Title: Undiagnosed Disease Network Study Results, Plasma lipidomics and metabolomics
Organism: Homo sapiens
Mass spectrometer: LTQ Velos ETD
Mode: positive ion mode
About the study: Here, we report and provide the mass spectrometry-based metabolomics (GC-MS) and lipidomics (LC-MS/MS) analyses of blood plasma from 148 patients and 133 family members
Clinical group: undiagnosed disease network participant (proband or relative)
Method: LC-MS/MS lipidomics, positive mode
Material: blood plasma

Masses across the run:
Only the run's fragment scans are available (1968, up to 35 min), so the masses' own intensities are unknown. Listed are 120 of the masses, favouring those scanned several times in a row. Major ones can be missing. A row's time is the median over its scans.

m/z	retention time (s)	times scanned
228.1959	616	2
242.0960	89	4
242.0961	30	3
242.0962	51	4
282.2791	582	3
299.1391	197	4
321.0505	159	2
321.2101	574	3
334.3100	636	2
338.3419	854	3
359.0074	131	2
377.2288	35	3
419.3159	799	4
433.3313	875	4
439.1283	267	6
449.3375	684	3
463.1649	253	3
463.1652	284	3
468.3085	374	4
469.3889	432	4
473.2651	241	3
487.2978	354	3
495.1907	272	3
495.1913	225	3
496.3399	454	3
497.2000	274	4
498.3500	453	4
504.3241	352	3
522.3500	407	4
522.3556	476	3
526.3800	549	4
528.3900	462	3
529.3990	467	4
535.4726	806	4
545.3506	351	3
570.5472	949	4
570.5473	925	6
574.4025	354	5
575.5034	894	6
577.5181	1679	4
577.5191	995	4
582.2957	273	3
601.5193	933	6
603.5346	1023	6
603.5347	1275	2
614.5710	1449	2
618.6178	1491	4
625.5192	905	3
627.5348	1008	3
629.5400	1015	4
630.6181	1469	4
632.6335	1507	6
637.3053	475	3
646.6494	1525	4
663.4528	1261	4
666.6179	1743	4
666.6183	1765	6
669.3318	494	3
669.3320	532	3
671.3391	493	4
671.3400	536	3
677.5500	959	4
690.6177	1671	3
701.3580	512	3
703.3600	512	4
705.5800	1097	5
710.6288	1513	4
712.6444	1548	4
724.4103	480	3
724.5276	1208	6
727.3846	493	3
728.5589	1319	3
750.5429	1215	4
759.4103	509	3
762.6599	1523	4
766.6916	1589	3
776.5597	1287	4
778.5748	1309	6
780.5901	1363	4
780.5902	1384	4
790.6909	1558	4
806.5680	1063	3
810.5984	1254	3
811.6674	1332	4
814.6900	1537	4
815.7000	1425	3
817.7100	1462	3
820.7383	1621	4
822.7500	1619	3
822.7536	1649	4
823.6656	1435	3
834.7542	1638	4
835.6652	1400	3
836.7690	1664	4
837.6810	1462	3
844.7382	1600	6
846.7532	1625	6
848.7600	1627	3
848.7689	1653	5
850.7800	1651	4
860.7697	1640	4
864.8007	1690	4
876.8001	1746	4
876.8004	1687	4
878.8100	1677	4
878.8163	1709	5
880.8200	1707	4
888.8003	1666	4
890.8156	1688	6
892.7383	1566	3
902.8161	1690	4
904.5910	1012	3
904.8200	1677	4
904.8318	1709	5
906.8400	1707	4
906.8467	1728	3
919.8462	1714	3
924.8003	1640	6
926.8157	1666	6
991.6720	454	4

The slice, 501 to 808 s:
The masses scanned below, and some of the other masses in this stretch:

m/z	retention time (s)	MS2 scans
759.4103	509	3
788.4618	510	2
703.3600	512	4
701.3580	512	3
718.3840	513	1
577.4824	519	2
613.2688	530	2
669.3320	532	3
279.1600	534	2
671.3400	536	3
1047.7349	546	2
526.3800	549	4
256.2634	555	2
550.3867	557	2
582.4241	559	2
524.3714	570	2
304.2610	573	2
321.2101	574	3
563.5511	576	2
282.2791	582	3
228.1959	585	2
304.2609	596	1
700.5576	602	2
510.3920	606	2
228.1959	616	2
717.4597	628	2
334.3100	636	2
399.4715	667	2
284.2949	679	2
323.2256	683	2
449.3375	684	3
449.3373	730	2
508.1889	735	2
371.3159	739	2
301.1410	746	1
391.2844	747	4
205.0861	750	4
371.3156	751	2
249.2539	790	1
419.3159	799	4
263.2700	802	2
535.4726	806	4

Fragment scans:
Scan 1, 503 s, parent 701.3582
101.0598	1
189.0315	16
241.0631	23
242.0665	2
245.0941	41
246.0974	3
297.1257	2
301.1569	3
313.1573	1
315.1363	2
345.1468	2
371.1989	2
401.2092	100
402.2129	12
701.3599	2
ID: Tentative composition C35H59O10P2+.
Peaks: 189.0315 C7H10O4P+; 241.0631 C11H14O4P+; 245.0941 C11H18O4P+; 401.2092 C20H34O6P+; 701.3599 precursor

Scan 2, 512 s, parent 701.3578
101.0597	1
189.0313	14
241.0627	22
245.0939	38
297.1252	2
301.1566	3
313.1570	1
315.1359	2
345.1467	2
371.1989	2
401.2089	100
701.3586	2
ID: Tentative composition C35H59O10P2+.
Peaks: 189.0313 C7H10O4P+; 241.0627 C11H14O4P+; 245.0939 C11H18O4P+; 401.2089 C20H34O6P+; 701.3586 precursor

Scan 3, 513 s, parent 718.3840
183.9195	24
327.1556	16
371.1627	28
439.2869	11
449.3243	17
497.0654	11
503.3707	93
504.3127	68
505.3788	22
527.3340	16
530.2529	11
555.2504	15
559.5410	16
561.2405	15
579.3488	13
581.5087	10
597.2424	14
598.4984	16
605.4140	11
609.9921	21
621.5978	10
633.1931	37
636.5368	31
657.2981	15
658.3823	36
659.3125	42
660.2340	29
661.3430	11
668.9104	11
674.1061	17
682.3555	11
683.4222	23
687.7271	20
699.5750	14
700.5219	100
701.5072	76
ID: Tentative composition C35H62NO10P2+. This ion alone may not settle the call.

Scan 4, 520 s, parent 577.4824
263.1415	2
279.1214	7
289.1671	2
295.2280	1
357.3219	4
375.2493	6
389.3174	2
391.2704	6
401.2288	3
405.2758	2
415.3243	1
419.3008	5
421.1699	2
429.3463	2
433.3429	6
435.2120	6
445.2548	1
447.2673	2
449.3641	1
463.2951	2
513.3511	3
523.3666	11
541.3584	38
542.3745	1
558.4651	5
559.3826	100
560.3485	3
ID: The ion is C36H65O5+. A better scan would help confirm this. Much of the strong signal is not assigned to this ion.

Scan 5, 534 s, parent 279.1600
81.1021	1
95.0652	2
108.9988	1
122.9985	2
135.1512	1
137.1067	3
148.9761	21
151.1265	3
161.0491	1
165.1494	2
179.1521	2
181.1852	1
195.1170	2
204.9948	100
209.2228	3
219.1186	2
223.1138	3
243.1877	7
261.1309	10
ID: The ion is C16H23O4+. A better scan would help confirm this. Much of the strong signal is not assigned to this ion.

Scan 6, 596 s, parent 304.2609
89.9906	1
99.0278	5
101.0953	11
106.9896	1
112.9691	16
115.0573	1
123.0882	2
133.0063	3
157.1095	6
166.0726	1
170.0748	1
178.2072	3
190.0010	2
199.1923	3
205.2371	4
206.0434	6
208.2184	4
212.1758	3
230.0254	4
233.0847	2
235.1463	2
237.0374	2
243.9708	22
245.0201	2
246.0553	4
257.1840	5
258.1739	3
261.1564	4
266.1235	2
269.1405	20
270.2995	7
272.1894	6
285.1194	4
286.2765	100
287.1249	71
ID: The ion is C18H35NNaO+. This ion alone may not settle the call. Much of the strong signal is not assigned to this ion.

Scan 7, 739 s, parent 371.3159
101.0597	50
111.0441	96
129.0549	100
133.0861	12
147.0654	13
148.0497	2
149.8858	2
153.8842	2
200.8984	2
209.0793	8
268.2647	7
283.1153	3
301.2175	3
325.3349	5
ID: Tentatively Di(2-ethylhexyl) adipate, CCCCC(CC)COC(=O)CCCCC(=O)OCC(CC)CCCC (C22H42O4, [M+H]+). Class: Fatty Acyls.
Peaks: 101.0597 C5H9O2+; 111.0441 C6H7O2+; 129.0549 C6H9O3+; 147.0654 C6H11O4+
Candidates for C22H42O4 [M+H]+, with the chance of each: 0.67 Di(2-ethylhexyl) adipate, CCCCC(CC)COC(=O)CCCCC(=O)OCC(CC)CCCC; 0.11 Dioctyl adipate, CCCCCCCCOC(=O)CCCCC(=O)OCCCCCCCC; 0.22 something else

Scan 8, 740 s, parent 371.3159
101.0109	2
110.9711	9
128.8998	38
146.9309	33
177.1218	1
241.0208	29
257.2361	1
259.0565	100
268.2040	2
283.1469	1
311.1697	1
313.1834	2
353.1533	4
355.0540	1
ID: The ion is C22H43O4+. A better scan would help confirm this. Much of the strong signal is not assigned to this ion.

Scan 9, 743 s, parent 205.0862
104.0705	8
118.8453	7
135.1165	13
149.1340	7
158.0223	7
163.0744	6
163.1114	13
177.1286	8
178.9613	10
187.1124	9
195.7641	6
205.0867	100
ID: Tentative composition C12H13O3+. A better scan would help confirm this.

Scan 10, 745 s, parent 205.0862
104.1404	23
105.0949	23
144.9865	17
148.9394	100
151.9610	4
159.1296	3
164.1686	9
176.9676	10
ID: Tentative composition C12H13O3+. A better scan would help confirm this. Much of the strong signal is not assigned to this ion.

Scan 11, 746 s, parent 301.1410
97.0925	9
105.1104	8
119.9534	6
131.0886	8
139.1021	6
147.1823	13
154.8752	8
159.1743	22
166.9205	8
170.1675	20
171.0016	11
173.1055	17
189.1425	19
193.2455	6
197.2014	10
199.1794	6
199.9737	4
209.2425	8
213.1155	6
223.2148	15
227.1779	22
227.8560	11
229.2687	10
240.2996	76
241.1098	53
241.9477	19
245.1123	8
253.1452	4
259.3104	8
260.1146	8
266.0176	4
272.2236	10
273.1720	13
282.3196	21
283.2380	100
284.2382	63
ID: The ion is C16H22NaO4+. This ion alone may not settle the call. Much of the strong signal is not assigned to this ion.

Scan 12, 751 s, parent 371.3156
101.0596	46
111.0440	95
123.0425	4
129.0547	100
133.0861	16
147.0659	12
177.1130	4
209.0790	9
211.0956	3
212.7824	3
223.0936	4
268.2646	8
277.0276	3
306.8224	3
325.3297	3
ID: Tentatively Di(2-ethylhexyl) adipate, CCCCC(CC)COC(=O)CCCCC(=O)OCC(CC)CCCC (C22H42O4, [M+H]+). Class: Fatty Acyls.
Peaks: 101.0596 C5H9O2+; 111.0440 C6H7O2+; 129.0547 C6H9O3+; 147.0659 C6H11O4+
Candidates for C22H42O4 [M+H]+, with the chance of each: 0.67 Di(2-ethylhexyl) adipate, CCCCC(CC)COC(=O)CCCCC(=O)OCC(CC)CCCC; 0.11 Dioctyl adipate, CCCCCCCCOC(=O)CCCCC(=O)OCCCCCCCC; 0.22 something else

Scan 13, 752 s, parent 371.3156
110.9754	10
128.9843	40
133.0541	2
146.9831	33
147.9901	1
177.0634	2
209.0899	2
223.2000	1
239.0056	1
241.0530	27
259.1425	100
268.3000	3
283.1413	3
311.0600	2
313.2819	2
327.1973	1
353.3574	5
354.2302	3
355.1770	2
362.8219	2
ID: The ion is C22H43O4+. A better scan would help confirm this. Much of the strong signal is not assigned to this ion.

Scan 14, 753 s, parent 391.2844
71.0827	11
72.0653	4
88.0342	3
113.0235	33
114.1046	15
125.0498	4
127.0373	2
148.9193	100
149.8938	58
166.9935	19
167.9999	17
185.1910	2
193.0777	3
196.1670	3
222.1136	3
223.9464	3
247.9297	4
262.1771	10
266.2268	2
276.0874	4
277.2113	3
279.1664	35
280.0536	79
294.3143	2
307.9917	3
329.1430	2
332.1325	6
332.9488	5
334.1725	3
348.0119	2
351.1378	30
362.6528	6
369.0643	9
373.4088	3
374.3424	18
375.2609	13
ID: Tentative composition C24H39O4+. A better scan would help confirm this. Much of the strong signal is not assigned to this ion.

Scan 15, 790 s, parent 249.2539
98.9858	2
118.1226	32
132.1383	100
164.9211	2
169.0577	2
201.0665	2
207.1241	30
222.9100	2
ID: By mass alone: 132.1383 C7H18NO+, 118.1226 C6H16NO+.

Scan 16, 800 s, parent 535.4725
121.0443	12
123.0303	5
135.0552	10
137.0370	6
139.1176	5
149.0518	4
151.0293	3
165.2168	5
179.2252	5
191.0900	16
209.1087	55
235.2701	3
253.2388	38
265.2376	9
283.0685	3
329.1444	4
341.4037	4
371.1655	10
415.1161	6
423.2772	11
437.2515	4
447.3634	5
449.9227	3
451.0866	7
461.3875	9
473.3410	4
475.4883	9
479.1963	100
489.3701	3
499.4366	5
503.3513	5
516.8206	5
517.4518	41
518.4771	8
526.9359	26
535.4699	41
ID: The ion is C34H63O4+. A better scan would help confirm this. Much of the strong signal is not assigned to this ion.

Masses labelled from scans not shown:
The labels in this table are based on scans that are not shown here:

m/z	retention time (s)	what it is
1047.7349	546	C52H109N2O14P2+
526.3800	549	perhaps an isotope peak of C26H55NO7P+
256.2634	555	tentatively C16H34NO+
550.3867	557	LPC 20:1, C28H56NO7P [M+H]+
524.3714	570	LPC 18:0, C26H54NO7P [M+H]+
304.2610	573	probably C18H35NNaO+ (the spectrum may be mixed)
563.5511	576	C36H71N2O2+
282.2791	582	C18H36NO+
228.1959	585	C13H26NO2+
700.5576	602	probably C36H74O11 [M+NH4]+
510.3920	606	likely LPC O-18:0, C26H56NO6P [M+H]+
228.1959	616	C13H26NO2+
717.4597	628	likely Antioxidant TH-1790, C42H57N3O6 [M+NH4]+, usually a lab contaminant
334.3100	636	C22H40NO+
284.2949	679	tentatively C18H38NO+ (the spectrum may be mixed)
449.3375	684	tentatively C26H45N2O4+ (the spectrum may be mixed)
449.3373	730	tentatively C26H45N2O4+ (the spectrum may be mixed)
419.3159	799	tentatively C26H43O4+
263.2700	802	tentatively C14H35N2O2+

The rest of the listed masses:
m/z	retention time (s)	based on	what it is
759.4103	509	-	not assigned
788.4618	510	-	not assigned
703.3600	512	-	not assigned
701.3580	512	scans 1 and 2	tentatively C35H59O10P2+
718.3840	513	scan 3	tentatively C35H62NO10P2+
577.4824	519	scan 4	probably C36H65O5+ (the spectrum may be mixed)
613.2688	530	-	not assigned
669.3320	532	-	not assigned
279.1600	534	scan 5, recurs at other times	probably C16H23O4+ (the spectrum may be mixed) (perhaps background, or a peak's tail)
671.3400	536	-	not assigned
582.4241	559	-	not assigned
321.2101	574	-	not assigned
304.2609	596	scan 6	probably C18H35NNaO+ (the spectrum may be mixed)
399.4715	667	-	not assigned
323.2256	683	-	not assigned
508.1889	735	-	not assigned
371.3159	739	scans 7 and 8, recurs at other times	tentatively Di(2-ethylhexyl) adipate, C22H42O4 [M+H]+, usually a lab contaminant (perhaps background, or a peak's tail)
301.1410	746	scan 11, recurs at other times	probably C16H22NaO4+ (the spectrum may be mixed) (perhaps background, or a peak's tail)
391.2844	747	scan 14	tentatively C24H39O4+ (the spectrum may be mixed)
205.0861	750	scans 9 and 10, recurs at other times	tentatively C12H13O3+ (perhaps background, or a peak's tail)
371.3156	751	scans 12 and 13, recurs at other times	tentatively Di(2-ethylhexyl) adipate, C22H42O4 [M+H]+, usually a lab contaminant (perhaps background, or a peak's tail)
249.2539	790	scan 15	not assigned
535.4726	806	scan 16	probably C34H63O4+ (the spectrum may be mixed)